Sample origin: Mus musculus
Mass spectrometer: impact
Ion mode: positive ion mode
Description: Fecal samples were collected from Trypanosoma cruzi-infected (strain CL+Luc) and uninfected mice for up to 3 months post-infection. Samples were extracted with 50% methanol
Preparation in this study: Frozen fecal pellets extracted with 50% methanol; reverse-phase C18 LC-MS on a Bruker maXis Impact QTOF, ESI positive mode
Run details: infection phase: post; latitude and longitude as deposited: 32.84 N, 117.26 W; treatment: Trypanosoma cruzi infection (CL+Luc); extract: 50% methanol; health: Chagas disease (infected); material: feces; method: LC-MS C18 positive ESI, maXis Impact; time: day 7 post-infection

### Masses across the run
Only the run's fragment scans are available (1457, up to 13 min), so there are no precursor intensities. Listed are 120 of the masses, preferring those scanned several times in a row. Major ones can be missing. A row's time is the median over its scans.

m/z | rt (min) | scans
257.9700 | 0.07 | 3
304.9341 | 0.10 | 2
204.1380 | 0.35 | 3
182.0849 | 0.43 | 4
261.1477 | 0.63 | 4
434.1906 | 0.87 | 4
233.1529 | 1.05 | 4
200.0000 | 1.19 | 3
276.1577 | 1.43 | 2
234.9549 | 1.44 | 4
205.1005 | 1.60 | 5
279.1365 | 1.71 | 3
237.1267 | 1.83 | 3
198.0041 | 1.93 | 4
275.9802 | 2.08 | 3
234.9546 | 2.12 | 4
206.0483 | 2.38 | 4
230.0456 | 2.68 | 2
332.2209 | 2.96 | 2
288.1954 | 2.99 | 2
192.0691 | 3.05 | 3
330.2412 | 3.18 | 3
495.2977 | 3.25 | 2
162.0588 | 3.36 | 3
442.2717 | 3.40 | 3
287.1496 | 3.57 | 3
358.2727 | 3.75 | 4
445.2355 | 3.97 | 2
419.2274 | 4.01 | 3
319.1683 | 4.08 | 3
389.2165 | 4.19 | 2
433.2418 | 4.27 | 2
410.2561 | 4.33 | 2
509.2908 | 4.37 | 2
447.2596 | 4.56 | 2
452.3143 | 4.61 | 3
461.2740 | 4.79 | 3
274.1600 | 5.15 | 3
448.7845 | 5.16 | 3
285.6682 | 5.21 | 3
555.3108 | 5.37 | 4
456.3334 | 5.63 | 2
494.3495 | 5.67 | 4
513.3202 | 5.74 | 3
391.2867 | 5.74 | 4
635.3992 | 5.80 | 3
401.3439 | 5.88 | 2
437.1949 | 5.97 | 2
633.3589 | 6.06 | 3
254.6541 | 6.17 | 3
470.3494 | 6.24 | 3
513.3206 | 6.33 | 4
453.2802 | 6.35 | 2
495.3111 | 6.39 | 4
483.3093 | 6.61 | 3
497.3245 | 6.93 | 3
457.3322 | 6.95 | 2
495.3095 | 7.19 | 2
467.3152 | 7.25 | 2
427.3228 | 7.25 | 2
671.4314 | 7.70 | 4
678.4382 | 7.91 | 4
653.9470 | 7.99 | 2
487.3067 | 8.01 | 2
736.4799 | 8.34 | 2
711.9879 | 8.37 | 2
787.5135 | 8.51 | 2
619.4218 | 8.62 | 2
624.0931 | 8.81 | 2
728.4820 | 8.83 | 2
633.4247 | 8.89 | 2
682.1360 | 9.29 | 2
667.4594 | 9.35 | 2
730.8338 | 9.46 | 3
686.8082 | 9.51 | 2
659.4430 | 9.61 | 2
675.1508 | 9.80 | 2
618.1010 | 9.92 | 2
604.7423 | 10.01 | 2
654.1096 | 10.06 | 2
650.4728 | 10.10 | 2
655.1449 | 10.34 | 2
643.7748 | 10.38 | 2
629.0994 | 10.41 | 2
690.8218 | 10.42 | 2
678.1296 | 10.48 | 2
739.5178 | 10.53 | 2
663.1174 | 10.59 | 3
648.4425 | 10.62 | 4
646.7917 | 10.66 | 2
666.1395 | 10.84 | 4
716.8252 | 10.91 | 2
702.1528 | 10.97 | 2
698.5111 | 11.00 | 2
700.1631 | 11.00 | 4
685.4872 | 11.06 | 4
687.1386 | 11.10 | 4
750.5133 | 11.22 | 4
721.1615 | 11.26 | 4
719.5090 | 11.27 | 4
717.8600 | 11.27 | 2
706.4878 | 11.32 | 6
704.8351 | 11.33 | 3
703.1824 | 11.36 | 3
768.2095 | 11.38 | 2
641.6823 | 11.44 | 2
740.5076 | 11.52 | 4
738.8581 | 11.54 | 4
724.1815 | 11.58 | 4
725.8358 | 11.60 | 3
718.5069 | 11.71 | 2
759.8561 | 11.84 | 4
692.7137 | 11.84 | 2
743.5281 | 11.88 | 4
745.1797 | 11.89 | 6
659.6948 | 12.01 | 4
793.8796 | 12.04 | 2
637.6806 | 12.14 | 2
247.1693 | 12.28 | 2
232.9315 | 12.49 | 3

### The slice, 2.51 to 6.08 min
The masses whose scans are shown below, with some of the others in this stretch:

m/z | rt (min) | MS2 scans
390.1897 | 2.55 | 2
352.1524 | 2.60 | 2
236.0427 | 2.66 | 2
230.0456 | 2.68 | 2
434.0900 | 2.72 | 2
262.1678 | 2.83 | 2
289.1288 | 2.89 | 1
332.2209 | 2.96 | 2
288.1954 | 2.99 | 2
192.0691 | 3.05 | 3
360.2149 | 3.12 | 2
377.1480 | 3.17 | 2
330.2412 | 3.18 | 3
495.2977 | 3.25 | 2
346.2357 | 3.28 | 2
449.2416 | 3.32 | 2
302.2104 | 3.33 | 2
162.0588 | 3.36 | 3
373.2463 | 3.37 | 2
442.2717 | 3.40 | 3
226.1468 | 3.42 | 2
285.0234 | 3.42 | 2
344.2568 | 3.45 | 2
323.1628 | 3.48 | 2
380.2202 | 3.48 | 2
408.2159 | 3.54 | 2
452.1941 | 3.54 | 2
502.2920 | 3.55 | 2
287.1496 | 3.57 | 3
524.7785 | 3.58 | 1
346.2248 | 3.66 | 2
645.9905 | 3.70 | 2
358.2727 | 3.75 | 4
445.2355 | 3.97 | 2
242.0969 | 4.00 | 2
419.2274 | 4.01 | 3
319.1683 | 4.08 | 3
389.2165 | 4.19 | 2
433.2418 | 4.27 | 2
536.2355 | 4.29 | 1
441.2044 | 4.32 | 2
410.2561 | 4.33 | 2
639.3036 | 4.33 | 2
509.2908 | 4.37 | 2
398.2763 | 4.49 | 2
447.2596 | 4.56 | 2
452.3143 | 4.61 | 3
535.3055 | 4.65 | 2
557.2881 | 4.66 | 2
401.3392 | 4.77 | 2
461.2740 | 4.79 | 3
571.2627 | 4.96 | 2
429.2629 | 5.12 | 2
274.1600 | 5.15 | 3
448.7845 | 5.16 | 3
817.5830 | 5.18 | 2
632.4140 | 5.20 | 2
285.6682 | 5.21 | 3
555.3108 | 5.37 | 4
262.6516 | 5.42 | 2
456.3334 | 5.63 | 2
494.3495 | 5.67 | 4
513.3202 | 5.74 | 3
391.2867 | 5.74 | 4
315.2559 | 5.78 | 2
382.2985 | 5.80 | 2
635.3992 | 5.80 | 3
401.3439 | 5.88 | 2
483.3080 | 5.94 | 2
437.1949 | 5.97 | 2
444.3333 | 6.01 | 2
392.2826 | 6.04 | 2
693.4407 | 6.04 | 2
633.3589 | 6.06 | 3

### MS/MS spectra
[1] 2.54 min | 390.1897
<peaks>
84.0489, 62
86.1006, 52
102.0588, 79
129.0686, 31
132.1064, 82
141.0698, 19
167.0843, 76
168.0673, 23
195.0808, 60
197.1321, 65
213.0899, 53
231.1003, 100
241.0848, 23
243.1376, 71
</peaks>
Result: Tentative composition C16H28N3O8+.

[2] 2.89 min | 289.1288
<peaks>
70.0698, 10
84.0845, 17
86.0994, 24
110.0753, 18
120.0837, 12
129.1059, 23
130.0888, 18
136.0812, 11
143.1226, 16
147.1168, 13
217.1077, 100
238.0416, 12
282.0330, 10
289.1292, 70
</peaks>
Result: No annotation.

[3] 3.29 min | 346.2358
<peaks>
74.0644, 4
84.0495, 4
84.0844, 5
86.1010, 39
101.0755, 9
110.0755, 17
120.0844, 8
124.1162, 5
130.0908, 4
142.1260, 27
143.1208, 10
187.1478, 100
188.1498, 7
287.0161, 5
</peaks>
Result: C16H32N3O5+; most likely C16H31N3O5 as [M+H]+. No structure assigned. This scan alone may not settle the call. (p = 0.80).
Annotated peaks:
187.1478 = C14H19+

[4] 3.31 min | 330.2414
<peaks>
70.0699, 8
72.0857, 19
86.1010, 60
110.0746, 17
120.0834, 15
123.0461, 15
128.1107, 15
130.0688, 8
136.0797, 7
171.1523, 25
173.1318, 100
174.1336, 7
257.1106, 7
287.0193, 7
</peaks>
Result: Tentative composition C16H32N3O4+. This scan alone may not settle the call. Some main peaks are unassigned, so the spectrum may be mixed.

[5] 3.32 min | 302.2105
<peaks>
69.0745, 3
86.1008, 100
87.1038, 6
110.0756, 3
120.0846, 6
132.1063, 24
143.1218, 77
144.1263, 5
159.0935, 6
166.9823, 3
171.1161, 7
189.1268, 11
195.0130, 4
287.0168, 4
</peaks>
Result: Tentative composition C14H28N3O4+. Some main peaks are unassigned, so the spectrum may be mixed.

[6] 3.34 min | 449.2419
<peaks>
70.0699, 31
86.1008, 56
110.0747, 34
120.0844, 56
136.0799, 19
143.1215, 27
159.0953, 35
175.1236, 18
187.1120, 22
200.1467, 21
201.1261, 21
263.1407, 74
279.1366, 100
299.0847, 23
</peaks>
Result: Tentative composition C22H33N4O6+. (p = 0.52).
Annotated peaks:
175.1236 = C11H15N2+
187.1120 = C13H15O+
201.1261 = C9H17N2O3+
263.1407 = C14H19N2O3+
279.1366 = C14H19N2O4+

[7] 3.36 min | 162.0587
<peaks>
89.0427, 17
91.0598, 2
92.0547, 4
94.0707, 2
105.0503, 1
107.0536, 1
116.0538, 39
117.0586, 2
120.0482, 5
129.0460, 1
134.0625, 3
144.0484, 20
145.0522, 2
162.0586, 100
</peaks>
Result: C6H12NO2S+; most likely C6H11NO2S as [M+H]+. No structure assigned. (p = 0.73).
Annotated peaks:
89.0427 = C4H9S+ loss of C2H3NO2
92.0547 = C3H10NS+ loss of C3H2O2
116.0538 = C5H10NS+ loss of CH2O2
120.0482 = C4H10NOS+ loss of C2H2O
144.0484 = C6H10NOS+ loss of H2O
162.0586 = C6H12NO2S+ (precursor)

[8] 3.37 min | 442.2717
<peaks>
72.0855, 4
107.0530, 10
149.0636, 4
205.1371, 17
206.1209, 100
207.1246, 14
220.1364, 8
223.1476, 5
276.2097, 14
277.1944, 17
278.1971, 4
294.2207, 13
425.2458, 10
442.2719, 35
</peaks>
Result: Tentative composition C25H36N3O4+. This scan alone may not settle the call. Some main peaks are unassigned, so the spectrum may be mixed.

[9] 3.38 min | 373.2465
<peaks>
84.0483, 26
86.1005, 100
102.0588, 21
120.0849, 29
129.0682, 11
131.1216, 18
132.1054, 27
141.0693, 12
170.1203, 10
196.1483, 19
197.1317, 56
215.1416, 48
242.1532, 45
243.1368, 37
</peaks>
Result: C17H33N4O5+; most likely C17H32N4O5 as [M+H]+. No structure assigned. Some main peaks are unassigned, so the spectrum may be mixed.

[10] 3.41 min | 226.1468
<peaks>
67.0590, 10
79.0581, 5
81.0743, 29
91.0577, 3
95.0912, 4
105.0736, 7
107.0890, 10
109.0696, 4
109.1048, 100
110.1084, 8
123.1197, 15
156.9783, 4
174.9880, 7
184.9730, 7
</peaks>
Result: Tentative composition C12H20NO3+. This scan alone may not settle the call. Some main peaks are unassigned, so the spectrum may be mixed.

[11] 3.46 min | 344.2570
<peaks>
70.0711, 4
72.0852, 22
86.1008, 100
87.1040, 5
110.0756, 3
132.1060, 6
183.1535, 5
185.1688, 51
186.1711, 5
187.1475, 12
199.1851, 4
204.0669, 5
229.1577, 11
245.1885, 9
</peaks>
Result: Tentative composition C17H34N3O4+. This scan alone may not settle the call. Some main peaks are unassigned, so the spectrum may be mixed.

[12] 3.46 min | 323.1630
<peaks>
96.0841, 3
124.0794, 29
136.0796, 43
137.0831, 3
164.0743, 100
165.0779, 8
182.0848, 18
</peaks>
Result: The ion is C16H23N2O5+. This scan alone may not settle the call. Some main peaks are unassigned, so the spectrum may be mixed.

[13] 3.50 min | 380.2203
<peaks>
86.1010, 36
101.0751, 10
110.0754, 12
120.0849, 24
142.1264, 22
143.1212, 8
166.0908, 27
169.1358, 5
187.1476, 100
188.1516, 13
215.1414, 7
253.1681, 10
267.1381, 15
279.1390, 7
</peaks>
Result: The ion is C19H30N3O5+. This scan alone may not settle the call.

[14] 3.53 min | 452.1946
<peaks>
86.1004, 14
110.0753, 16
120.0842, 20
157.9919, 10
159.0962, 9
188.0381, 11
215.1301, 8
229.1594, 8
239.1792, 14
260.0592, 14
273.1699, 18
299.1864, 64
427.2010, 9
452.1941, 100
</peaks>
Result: No annotation.

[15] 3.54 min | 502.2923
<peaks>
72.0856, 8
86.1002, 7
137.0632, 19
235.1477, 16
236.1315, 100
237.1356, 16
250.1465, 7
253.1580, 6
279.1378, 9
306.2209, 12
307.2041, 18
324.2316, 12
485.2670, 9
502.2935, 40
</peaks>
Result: Tentative composition C27H40N3O6+. (p = 0.60).
Annotated peaks:
235.1477 = C18H19+
250.1465 = C14H20NO3+
307.2041 = C17H27N2O3+
485.2670 = C27H37N2O6+ loss of NH3
502.2935 = C27H40N3O6+ (precursor)
Ranked candidates for C27H39N3O6 [M+H]+:
COc1cc(CCC(=O)NCCCN(CCCCN)C(=O)CCc2ccc(O)c(OC)c2)ccc1O (in silico), p=9%
COc1cc(CCC(=O)NCCCCNCCCNC(=O)CCc2ccc(O)c(OC)c2)ccc1O (in silico), p=4%
none of these, p=87%

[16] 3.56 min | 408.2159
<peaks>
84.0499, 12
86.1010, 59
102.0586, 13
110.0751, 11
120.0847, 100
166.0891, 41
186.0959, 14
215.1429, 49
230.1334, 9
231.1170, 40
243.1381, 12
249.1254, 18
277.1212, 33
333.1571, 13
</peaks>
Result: The ion is C20H30N3O6+. Some main peaks are unassigned, so the spectrum may be mixed.

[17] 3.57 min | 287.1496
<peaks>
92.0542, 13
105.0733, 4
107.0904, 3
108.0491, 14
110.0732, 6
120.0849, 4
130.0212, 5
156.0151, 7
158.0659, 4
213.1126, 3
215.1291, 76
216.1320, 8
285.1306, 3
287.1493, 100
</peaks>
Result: C12H24NaO6+; most likely C12H24O6 as [M+Na]+. No structure assigned. (p = 0.84). Class: Carboxylic acids and derivatives. This scan alone may not settle the call.
Annotated peaks:
215.1291 = C11H19O4+
287.1493 = C12H24NaO6+ (precursor)
Ranked candidates for C12H24O6 [M+Na]+:
3-[2-[2-(2-propoxyethoxy)ethoxy]ethoxy]propanoic acid, CCCOCCOCCOCCOCCC(=O)O, p=39%
none of these, p=61%

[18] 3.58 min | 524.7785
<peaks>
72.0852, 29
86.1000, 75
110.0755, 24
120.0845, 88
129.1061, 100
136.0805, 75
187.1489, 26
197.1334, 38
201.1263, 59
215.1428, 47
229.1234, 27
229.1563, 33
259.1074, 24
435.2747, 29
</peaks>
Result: No annotation.

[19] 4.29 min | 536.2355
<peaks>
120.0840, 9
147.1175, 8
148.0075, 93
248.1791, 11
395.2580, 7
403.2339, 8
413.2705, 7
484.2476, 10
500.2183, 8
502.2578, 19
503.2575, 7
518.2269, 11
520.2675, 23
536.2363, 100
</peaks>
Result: Precursor loses H2O to 518.2269.

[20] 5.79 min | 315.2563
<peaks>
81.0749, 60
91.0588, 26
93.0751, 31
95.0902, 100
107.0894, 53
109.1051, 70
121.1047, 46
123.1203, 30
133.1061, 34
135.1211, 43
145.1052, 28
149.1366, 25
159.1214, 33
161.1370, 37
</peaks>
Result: C18H35O4+; most likely C18H34O4 as [M+H]+. No structure assigned. Some main peaks are unassigned, so the spectrum may be mixed.

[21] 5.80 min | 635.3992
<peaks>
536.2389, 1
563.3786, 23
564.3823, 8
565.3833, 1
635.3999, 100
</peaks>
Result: C30H60NaO12+; most likely C30H60O12 as [M+Na]+. No structure assigned. This ion alone may not settle the call. (p = 0.76)

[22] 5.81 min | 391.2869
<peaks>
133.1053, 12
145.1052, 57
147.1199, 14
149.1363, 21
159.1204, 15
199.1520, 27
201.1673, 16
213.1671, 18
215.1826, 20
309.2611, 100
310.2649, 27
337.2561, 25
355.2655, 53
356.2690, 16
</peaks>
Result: The ion is C24H39O4+. This scan alone may not settle the call. Some main peaks are unassigned, so the spectrum may be mixed.

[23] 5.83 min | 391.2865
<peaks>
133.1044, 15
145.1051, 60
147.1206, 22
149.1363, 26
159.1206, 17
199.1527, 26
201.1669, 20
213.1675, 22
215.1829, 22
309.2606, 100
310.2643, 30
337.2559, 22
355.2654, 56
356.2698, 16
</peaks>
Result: The ion is C24H39O4+. This scan alone may not settle the call.

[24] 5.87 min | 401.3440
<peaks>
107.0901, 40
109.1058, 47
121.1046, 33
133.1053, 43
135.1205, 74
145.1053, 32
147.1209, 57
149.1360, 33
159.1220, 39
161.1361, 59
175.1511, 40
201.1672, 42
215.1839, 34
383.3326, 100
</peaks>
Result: The ion is C27H45O2+. Some main peaks are unassigned, so the spectrum may be mixed.

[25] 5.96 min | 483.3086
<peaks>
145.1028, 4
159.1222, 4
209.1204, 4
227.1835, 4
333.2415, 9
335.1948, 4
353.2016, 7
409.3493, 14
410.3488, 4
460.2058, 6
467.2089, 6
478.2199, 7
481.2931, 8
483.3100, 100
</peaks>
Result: Unknown.

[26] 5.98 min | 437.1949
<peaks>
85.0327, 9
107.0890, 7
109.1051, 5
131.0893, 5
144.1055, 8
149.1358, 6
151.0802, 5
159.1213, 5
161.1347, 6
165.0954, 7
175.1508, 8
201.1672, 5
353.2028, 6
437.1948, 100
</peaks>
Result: The ion is C24H30NaO6+. This ion alone may not settle the call.

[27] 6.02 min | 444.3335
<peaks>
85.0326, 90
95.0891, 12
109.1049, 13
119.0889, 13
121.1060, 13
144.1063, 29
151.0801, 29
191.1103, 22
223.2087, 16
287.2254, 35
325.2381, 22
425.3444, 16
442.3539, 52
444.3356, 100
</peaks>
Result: Tentative composition C24H46NO6+. Some main peaks are unassigned, so the spectrum may be mixed.

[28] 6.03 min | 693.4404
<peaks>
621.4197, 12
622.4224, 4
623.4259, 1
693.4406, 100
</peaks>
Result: C33H66NaO13+; most likely C33H66O13 as [M+Na]+. No structure assigned. This ion alone may not settle the call. (p = 0.85)

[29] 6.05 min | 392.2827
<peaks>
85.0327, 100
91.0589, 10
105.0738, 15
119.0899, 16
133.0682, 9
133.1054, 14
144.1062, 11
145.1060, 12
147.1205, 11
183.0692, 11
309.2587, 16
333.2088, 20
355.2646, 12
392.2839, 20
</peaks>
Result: Tentative composition C23H38NO4+. Some main peaks are unassigned, so the spectrum may be mixed.

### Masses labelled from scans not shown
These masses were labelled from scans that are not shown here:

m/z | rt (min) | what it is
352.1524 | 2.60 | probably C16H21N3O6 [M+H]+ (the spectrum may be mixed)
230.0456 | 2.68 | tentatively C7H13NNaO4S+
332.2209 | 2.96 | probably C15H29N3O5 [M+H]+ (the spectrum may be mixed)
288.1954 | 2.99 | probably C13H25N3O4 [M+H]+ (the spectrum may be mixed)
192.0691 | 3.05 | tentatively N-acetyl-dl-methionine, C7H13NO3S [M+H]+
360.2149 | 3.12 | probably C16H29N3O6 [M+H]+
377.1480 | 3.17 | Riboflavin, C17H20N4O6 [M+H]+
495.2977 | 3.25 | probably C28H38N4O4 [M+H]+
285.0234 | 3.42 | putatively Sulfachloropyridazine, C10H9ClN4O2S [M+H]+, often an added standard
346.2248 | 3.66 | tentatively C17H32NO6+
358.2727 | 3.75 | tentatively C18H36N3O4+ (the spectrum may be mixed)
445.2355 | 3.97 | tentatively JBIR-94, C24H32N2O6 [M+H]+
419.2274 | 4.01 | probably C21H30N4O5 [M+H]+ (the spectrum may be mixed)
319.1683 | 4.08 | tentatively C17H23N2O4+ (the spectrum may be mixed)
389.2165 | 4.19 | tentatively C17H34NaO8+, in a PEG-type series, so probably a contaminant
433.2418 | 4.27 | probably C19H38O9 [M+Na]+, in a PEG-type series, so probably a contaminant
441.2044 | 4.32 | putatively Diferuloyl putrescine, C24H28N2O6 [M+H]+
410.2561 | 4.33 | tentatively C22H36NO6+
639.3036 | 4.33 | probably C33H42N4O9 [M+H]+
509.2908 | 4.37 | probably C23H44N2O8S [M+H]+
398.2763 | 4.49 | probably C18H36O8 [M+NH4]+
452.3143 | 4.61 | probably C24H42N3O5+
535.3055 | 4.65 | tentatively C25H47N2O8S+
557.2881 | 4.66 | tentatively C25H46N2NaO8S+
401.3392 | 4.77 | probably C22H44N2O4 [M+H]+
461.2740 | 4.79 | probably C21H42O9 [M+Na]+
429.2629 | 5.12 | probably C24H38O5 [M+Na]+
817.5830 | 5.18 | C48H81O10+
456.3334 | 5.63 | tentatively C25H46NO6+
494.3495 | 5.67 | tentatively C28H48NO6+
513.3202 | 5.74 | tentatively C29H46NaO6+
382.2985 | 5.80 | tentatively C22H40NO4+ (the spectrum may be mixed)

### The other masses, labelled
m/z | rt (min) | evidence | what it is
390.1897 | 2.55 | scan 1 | tentatively C16H28N3O8+
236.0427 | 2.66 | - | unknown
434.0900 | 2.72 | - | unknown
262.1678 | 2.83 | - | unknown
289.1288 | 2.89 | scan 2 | unknown
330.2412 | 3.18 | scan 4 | tentatively C16H32N3O4+ (the spectrum may be mixed)
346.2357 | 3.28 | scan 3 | probably C16H31N3O5 [M+H]+
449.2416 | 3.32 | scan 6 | tentatively C22H33N4O6+
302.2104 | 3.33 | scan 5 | tentatively C14H28N3O4+ (the spectrum may be mixed)
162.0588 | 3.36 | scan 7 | probably C6H11NO2S [M+H]+
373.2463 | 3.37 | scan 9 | probably C17H32N4O5 [M+H]+ (the spectrum may be mixed)
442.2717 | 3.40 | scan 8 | tentatively C25H36N3O4+ (the spectrum may be mixed)
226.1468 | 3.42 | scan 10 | tentatively C12H20NO3+ (the spectrum may be mixed)
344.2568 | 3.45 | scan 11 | tentatively C17H34N3O4+ (the spectrum may be mixed)
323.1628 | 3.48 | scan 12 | probably C16H23N2O5+ (the spectrum may be mixed)
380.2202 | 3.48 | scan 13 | probably C19H30N3O5+
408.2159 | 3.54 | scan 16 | probably C20H30N3O6+ (the spectrum may be mixed)
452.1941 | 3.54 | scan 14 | unknown
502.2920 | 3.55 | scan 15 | tentatively C27H40N3O6+
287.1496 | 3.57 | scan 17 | probably C12H24O6 [M+Na]+, in a PEG-type series, so probably a contaminant
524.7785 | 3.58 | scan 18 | unknown
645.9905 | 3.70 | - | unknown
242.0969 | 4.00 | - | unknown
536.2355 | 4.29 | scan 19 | unknown
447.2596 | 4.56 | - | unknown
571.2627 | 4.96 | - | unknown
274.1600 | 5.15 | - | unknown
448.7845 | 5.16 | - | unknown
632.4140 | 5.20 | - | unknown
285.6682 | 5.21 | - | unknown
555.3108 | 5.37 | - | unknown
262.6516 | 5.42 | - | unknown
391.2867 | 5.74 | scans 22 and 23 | probably C24H39O4+ (the spectrum may be mixed)
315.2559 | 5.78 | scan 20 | probably C18H34O4 [M+H]+ (the spectrum may be mixed)
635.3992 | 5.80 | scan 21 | probably C30H60O12 [M+Na]+
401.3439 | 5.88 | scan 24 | probably C27H45O2+ (the spectrum may be mixed)
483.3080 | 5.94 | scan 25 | unknown
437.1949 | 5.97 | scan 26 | probably C24H30NaO6+
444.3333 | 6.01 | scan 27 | tentatively C24H46NO6+ (the spectrum may be mixed)
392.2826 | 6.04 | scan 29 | tentatively C23H38NO4+ (the spectrum may be mixed)
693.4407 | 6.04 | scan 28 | probably C33H66O13 [M+Na]+
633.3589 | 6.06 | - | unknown